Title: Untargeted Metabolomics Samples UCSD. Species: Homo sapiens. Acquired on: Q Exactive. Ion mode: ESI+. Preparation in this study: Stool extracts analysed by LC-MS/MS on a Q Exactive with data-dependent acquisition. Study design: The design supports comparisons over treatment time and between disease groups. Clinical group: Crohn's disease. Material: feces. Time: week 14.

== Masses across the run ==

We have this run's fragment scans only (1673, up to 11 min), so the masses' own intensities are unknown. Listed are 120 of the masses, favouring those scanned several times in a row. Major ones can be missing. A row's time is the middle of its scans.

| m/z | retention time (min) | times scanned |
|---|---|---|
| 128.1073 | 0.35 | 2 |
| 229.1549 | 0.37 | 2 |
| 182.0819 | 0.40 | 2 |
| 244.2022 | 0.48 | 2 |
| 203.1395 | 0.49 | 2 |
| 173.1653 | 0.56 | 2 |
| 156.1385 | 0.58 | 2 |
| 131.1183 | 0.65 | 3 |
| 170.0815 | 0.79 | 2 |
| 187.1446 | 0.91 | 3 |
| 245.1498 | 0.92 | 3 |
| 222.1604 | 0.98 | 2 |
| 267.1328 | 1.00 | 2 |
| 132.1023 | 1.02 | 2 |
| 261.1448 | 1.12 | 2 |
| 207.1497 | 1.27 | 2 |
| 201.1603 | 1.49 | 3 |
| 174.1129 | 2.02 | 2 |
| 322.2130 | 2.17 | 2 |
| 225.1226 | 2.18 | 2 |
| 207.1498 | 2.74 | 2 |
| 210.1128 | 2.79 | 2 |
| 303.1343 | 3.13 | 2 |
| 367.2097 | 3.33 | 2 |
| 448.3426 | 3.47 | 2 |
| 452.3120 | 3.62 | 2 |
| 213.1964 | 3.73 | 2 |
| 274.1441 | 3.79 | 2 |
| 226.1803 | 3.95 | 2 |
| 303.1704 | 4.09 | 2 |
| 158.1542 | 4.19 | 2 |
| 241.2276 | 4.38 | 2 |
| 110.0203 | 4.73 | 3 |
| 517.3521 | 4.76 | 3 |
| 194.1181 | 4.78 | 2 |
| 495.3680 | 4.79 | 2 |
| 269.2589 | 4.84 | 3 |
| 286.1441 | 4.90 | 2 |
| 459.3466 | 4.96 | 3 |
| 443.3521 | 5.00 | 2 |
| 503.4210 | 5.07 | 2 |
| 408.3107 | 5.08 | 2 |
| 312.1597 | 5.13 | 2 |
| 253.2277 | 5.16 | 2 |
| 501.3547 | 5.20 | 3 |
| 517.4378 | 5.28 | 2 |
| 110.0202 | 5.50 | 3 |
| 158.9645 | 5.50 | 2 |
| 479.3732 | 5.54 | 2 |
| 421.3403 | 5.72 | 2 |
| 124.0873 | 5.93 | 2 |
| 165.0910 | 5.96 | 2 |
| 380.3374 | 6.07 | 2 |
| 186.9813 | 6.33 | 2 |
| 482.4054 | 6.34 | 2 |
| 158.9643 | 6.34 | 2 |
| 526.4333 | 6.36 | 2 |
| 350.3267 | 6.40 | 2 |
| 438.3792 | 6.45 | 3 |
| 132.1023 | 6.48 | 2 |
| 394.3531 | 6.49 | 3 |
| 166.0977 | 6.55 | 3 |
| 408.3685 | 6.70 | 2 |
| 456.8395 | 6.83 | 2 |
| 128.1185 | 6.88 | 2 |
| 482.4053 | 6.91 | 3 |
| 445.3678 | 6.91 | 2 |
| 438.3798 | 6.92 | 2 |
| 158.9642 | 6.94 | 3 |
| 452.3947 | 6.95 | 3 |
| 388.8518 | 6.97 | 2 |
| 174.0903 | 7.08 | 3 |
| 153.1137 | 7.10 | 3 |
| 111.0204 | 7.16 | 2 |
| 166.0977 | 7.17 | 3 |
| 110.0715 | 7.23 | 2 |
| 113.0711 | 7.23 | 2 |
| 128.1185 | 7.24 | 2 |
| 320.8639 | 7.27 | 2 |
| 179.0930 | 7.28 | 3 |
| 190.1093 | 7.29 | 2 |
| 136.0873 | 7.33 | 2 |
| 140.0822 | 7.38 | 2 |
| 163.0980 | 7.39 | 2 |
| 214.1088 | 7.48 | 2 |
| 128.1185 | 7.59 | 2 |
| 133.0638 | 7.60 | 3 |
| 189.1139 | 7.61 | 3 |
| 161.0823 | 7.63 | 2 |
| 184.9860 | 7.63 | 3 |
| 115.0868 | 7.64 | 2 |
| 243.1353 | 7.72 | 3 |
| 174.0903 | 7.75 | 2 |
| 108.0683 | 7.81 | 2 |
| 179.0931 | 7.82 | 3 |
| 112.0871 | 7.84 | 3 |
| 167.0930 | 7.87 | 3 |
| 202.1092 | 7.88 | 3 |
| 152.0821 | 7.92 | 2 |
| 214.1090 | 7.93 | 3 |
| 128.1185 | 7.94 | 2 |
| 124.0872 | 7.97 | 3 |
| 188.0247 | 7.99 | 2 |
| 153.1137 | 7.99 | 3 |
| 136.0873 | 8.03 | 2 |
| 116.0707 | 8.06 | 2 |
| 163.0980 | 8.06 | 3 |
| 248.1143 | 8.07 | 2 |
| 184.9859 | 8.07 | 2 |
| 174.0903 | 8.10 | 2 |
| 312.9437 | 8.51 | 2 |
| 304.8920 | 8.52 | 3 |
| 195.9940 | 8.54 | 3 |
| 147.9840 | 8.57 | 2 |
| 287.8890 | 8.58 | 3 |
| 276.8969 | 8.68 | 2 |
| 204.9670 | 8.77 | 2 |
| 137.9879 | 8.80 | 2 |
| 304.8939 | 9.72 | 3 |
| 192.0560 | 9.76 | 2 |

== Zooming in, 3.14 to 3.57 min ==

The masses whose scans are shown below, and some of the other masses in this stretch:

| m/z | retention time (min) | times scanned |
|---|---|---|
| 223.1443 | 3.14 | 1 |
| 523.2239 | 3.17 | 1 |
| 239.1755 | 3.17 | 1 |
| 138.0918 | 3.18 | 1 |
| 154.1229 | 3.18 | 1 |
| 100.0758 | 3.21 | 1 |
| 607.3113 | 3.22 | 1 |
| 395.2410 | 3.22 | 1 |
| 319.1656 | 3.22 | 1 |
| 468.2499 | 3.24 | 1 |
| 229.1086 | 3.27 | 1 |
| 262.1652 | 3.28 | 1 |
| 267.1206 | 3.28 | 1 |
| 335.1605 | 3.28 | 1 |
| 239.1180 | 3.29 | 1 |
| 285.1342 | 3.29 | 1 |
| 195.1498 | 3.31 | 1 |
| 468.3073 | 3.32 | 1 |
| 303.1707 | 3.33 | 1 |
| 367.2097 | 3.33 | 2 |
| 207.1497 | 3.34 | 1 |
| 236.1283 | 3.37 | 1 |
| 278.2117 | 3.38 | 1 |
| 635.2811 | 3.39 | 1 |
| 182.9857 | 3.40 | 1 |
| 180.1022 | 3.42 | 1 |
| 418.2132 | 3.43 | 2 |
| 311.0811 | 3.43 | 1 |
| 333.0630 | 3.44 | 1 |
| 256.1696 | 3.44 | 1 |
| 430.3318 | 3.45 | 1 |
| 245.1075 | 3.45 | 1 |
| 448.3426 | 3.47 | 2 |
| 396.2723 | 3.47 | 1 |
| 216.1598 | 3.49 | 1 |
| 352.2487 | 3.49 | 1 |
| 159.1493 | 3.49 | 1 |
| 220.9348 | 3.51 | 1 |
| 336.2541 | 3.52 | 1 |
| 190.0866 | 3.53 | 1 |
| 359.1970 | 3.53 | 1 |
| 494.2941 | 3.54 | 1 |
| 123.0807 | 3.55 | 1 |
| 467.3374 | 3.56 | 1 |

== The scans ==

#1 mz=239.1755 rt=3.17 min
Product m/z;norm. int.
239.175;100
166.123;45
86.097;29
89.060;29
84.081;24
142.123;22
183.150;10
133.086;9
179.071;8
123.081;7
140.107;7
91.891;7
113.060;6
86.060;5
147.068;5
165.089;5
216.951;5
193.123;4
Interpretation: Tentative composition C13H23N2O2+.
Fragment ions:
  84.081 C5H10N+ loss of C8H13NO2
  86.060 C4H8NO+ loss of C9H15NO
  86.097 C5H12N+ loss of C8H11NO2
  113.060 C6H9O2+ loss of C7H14N2
  123.081 C8H11O+ loss of C5H12N2O
  140.107 C8H14NO+ loss of C5H9NO
  142.123 C8H16NO+ loss of C5H7NO
  166.123 C10H16NO+ loss of C3H7NO
  183.150 C10H19N2O+ loss of C3H4O
  193.123 C12H17O2+ loss of CH6N2
  239.175 C13H23N2O2+ precursor

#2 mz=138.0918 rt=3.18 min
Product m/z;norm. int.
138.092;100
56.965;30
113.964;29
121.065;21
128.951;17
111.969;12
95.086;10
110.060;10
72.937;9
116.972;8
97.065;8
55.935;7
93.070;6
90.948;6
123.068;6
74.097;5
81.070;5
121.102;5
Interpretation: Tentative composition C8H12NO+.

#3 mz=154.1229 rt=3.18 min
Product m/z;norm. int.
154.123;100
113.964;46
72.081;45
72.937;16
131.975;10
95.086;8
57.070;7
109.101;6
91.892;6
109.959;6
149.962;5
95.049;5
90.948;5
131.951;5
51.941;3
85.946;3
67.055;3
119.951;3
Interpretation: Likely formula C9H15NO ([M+H]+, ion C9H16NO+).

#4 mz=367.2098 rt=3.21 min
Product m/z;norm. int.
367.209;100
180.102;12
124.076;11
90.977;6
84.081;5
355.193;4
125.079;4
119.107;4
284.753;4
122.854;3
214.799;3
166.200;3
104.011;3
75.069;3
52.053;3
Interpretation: Low-mass fragments fit 124.076 C7H10NO+, 119.107 C6H15O2+, 84.081 C5H10N+. Often a marker: 84.081 (lysine or pipecolate immonium); isomers are possible.

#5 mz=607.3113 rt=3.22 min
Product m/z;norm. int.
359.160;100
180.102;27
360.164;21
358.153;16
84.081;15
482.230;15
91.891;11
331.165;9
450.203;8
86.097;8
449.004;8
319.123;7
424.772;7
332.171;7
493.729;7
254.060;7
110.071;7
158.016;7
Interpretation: Likely formula C33H42N4O7 ([M+H]+, ion C33H43N4O7+). Class: Tetrapyrroles and derivatives. This scan alone may not settle the call.
Fragment ions:
  84.081 C5H10N+
  86.097 C5H12N+
  110.071 C5H8N3+
  180.102 C10H14NO2+
  319.123 C23H15N2+
  331.165 C18H23N2O4+
  332.171 C15H26NO7+
  358.153 C19H22N2O5+•
  359.160 C19H23N2O5+
  450.203 C25H28N3O5+ loss of C8H15NO2
  482.230 C26H32N3O6+ loss of C7H11NO

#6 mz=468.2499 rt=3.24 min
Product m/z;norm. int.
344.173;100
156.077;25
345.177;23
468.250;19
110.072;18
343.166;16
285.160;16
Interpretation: Low-mass fragments fit 156.077 C6H10N3O2+, 110.072 C5H8N3+. Often a marker: 110.072 (histidine immonium); isomers are possible.

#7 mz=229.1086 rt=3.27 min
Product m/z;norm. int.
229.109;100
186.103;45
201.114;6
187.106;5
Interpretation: Likely formula C12H12N4O ([M+H]+, ion C12H13N4O+).
Structure candidates for C12H12N4O [M+H]+, most likely first:
  CC1(C)CC2(C)OC(=N)C1(C#N)C2(C#N)C#N (0.39)
  not listed (0.61)
Fragment ions:
  186.103 C11H12N3+ loss of HNCO
  201.114 C11H13N4+ loss of CO
  229.109 C12H13N4O+ precursor

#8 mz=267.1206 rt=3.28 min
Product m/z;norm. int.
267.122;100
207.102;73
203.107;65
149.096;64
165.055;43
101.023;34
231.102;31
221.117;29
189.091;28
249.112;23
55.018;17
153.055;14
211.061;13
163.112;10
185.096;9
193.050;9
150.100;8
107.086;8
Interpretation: Low-mass fragments fit 107.086 C8H11+, 101.023 C4H5O3+, 55.018 C3H3O+.

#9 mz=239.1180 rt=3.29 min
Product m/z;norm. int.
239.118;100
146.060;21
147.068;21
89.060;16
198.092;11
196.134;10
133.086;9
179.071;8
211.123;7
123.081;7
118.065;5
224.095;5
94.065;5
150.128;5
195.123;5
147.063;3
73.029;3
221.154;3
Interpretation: Reads as calcium adduct ion (CaC9H19N4O+).

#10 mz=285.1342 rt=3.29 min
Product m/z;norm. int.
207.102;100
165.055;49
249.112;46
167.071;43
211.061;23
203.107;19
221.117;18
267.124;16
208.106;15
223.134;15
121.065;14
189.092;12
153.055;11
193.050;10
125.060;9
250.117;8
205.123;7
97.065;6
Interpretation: Likely formula C14H20O6 ([M+H]+, ion C14H21O6+).
Structure candidates for C14H20O6 [M+H]+, most likely first:
  Cc1c(CCCC(C)O)oc(CCC(=O)O)c1C(=O)O (0.21)
  not listed (0.79)
Fragment ions:
  97.065 C6H9O+ loss of C8H12O5
  121.065 C8H9O+ loss of C6H12O5
  125.060 C7H9O2+ loss of C7H12O4
  153.055 C8H9O3+ loss of C6H12O3
  165.055 C9H9O3+ loss of C5H12O3
  167.071 C9H11O3+ loss of C5H10O3
  189.092 C12H13O2+
  203.107 C13H15O2+
  205.123 C13H17O2+ loss of CH4O4
  207.102 C12H15O3+ loss of C2H6O3
  211.061 C10H11O5+ loss of C4H10O
  221.117 C13H17O3+ loss of CH2O2 + H2O
  223.134 C13H19O3+ loss of CH2O3
  249.112 C14H17O4+ loss of 2 H2O
  267.124 C14H19O5+ loss of H2O

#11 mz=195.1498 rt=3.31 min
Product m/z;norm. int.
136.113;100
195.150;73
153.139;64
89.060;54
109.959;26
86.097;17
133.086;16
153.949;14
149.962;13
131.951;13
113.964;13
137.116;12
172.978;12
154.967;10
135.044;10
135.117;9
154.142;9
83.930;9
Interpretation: Tentative composition C11H19N2O+.

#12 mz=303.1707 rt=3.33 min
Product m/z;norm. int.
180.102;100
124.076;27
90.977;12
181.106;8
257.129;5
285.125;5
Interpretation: Tentative composition C17H23N2O3+.
Fragment ions:
  124.076 C7H10NO+ loss of C10H13NO2
  180.102 C10H14NO2+ loss of C7H9NO
  257.129 C15H17N2O2+ loss of C2H6O

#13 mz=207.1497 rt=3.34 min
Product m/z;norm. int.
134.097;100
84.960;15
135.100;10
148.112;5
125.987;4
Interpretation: Likely formula C12H18N2O ([M+H]+, ion C12H19N2O+).
Structure candidates for C12H18N2O [M+H]+, most likely first:
  N,N-dimethyl-2-(methylamino)-3-phenylpropanamide, CNC(Cc1ccccc1)C(=O)N(C)C (0.12)
  not listed (0.88)
Fragment ions:
  134.097 C9H12N+ loss of C3H7NO
  148.112 C10H14N+ loss of C2H5NO

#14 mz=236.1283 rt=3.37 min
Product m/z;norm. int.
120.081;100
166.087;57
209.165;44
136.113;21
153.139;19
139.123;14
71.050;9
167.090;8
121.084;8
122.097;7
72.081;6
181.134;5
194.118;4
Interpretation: [M+H]+ of C13H17NO3; best candidate, uncertain: Phe-C4:0, CCCC(=O)NC(Cc1ccccc1)C(=O)O.
Structure candidates for C13H17NO3 [M+H]+, most likely first:
  Phe-C4:0, CCCC(=O)NC(Cc1ccccc1)C(=O)O (0.69)
  2-(2-methylpropanoylamino)-3-phenylpropanoic acid, CC(C)C(=O)NC(Cc1ccccc1)C(=O)O (0.05)
  not listed (0.26)
Fragment ions:
  71.050 C4H7O+ loss of C9H11NO2
  72.081 C4H10N+ loss of C9H8O3
  120.081 C8H10N+ loss of C5H8O3
  122.097 C8H12N+ loss of C5H6O3
  136.113 C9H14N+ loss of C4H4O3
  166.087 C9H12NO2+ loss of C4H6O
  194.118 C11H16NO2+ loss of C2H2O

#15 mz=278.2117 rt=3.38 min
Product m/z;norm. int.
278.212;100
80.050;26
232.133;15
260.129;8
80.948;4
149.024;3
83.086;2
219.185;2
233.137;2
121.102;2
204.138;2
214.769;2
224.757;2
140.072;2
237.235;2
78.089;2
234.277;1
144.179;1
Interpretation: Tentative composition C17H28NO2+.

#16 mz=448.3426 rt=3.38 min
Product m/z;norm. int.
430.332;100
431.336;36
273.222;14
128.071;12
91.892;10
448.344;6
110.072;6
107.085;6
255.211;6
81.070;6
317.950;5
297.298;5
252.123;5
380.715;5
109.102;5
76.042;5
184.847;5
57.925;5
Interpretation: The ion is C27H46NO4+. Class: Steroids and steroid derivatives.
Fragment ions:
  81.070 C6H9+
  107.085 C8H11+
  109.102 C8H13+
  128.071 C6H10NO2+
  252.123 C13H18NO4+ loss of C14H28
  255.211 C19H27+ loss of C8H19NO4
  273.222 C19H29O+ loss of C8H17NO3
  430.332 C27H44NO3+ loss of H2O
  448.344 C27H46NO4+ precursor

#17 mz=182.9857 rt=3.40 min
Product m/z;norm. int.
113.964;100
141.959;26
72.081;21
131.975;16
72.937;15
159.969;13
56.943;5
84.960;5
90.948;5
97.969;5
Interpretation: Likely inorganic or metal-containing ion.

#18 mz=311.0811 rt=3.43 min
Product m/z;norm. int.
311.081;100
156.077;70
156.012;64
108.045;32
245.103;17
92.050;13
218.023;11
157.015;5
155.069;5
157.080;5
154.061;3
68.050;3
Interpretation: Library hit: Sulfadimethoxine; C12H14N4O4S; [M+H]+; COc1cc(NS(=O)(=O)c2ccc(N)cc2)nc(OC)n1. The isomer Sulfadoxine (COc1ncnc(NS(=O)(=O)c2ccc(N)cc2)c1OC) fits about as well.
Fragment ions:
  92.050 C6H6N+
  108.045 C6H6NO+
  154.061 C6H8N3O2+ loss of C6H7NO2S
  156.012 C6H6NO2S+ loss of C6H9N3O2
  156.077 C6H10N3O2+ loss of C6H5NO2S
  218.023 C6H8N3O4S+ loss of C6H7N
  245.103 C12H13N4O2+ loss of H2O2S
  311.081 C12H15N4O4S+ precursor

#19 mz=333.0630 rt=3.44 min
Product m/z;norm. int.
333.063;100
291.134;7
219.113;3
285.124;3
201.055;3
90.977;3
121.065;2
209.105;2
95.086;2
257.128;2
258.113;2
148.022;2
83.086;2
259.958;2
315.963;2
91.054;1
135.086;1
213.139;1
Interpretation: Comes out with scan 18, and together they fit one molecule, C12H14N4O4S, as [M+H]+ there and [M+Na]+ here. That would make the ion C12H14N4NaO4S+.

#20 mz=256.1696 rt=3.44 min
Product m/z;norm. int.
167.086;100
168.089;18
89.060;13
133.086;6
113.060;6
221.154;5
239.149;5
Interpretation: Tentative composition C17H22NO+.
Fragment ions:
  167.086 C13H11+ loss of C4H11NO

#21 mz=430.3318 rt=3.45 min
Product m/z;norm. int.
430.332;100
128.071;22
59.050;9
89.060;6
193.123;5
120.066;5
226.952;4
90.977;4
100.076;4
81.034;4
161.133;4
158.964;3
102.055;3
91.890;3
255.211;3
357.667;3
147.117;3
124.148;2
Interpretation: Tentative composition C27H44NO3+.
Fragment ions:
  59.050 C3H7O+
  81.034 C5H5O+
  100.076 C5H10NO+
  102.055 C4H8NO2+
  120.066 C4H10NO3+
  128.071 C6H10NO2+
  147.117 C11H15+
  161.133 C12H17+
  193.123 C12H17O2+
  255.211 C19H27+ loss of C8H17NO3
  430.332 C27H44NO3+ precursor

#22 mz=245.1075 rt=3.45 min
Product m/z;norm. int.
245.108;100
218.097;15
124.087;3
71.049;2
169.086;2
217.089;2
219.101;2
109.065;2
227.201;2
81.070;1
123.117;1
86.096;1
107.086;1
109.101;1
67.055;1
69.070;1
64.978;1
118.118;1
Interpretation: Tentative composition C17H13N2+.
Structure candidates for C17H12N2 [M+H]+, most likely first:
  C1=Cc2cc3ccccc3n2-c2ccccc2C=N1 (0.19)
  4-(azepin-1-yl)naphthalene-1-carbonitrile, N#Cc1ccc(N2C=CC=CC=C2)c2ccccc12 (0.06)
  5-(1H-phenalen-1-yl)pyrimidine, C1=CC(c2cncnc2)c2cccc3cccc1c23 (0.04)
  not listed (0.71)
Fragment ions:
  67.055 C5H7+ loss of C12H6N2
  217.089 C16H11N+•
  218.097 C16H12N+ loss of HCN
  245.108 C17H13N2+ precursor

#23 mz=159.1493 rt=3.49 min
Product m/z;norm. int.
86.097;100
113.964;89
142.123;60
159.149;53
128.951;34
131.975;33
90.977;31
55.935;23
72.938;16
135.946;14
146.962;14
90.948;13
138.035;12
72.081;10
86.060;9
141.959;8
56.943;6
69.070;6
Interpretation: [M+H]+ of C8H18N2O, probably C3:0 Cadaverine, CCC(=O)NCCCCCN. Some main peaks are unassigned, so the spectrum may be mixed.

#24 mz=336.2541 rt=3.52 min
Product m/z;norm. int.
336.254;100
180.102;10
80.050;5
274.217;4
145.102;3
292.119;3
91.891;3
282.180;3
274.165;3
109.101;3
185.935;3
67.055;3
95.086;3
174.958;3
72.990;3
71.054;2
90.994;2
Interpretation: The ion is C20H34NO3+.
Fragment ions:
  67.055 C5H7+
  80.050 C5H6N+
  95.086 C7H11+
  109.101 C8H13+
  145.102 C11H13+ loss of C9H21NO3
  180.102 C10H14NO2+ loss of C10H20O
  274.217 C18H28NO+ loss of C2H6O2
  336.254 C20H34NO3+ precursor

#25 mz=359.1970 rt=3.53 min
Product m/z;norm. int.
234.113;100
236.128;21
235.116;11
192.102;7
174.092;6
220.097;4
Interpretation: The ion is C20H27N2O4+.
Fragment ions:
  174.092 C11H12NO+ loss of C9H15NO3
  192.102 C11H14NO2+ loss of C9H13NO2
  220.097 C12H14NO3+ loss of C8H13NO
  234.113 C13H16NO3+ loss of C7H11NO
  236.128 C13H18NO3+ loss of C7H9NO

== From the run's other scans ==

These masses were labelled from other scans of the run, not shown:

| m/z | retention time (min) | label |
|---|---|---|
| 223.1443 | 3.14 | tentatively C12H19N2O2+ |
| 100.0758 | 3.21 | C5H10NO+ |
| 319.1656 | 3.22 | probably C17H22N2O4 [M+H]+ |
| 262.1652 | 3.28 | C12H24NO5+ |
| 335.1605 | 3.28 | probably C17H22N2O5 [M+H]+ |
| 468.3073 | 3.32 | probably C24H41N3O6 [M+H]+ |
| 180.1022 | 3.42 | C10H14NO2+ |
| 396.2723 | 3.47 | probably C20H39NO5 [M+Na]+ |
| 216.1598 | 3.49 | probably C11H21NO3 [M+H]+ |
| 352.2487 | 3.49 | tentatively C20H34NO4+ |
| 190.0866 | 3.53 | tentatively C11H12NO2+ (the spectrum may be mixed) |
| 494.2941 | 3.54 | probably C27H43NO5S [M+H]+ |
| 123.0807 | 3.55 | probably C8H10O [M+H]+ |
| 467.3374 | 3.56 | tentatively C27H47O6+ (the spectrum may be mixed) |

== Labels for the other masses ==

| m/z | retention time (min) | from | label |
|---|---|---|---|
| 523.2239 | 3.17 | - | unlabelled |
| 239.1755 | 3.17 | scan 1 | tentatively C13H23N2O2+ |
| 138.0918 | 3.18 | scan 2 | tentatively C8H12NO+ |
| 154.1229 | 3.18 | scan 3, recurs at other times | probably C9H15NO [M+H]+ (perhaps background, or a peak's tail) |
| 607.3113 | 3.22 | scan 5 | probably C33H42N4O7 [M+H]+ |
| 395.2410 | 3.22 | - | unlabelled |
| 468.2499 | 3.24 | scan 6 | unlabelled |
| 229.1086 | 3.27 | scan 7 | probably C12H12N4O [M+H]+ |
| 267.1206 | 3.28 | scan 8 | unlabelled |
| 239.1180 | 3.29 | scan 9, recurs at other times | probably a calcium adduct ion (perhaps background, or a peak's tail) |
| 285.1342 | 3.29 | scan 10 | probably C14H20O6 [M+H]+ |
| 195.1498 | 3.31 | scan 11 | tentatively C11H19N2O+ |
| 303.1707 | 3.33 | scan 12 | tentatively C17H23N2O3+ |
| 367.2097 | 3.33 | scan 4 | unlabelled |
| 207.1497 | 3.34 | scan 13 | probably C12H18N2O [M+H]+ |
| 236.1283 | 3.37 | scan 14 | tentatively Phe-C4:0, C13H17NO3 [M+H]+ |
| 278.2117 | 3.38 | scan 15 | tentatively C17H28NO2+ |
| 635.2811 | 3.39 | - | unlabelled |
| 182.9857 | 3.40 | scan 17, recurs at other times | probably an inorganic or metal-containing ion (perhaps background, or a peak's tail) |
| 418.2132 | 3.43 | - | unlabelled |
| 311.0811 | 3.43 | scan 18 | putatively Sulfadimethoxine or an isomer, C12H14N4O4S [M+H]+, often an added standard |
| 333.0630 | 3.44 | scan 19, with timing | probably [M+Na]+ of the molecule that gives 311.0811 (putatively Sulfadimethoxine or an isomer), often an added standard |
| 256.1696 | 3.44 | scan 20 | tentatively C17H22NO+ |
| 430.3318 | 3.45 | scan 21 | tentatively C27H44NO3+ |
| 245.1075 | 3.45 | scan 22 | tentatively C17H13N2+ |
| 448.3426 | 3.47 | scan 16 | C27H46NO4+ |
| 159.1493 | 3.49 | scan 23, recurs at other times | likely C3:0 Cadaverine, C8H18N2O [M+H]+ (the spectrum may be mixed) (perhaps background, or a peak's tail) |
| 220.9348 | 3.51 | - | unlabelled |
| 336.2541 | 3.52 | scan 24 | C20H34NO3+ |
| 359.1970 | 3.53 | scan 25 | C20H27N2O4+ |

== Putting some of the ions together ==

- At 3.43 min, 2 masses probably come from one molecule, putatively Sulfadimethoxine or an isomer (C12H14N4O4S), often an added standard: 311.0811 [M+H]+ and 333.0630 [M+Na]+.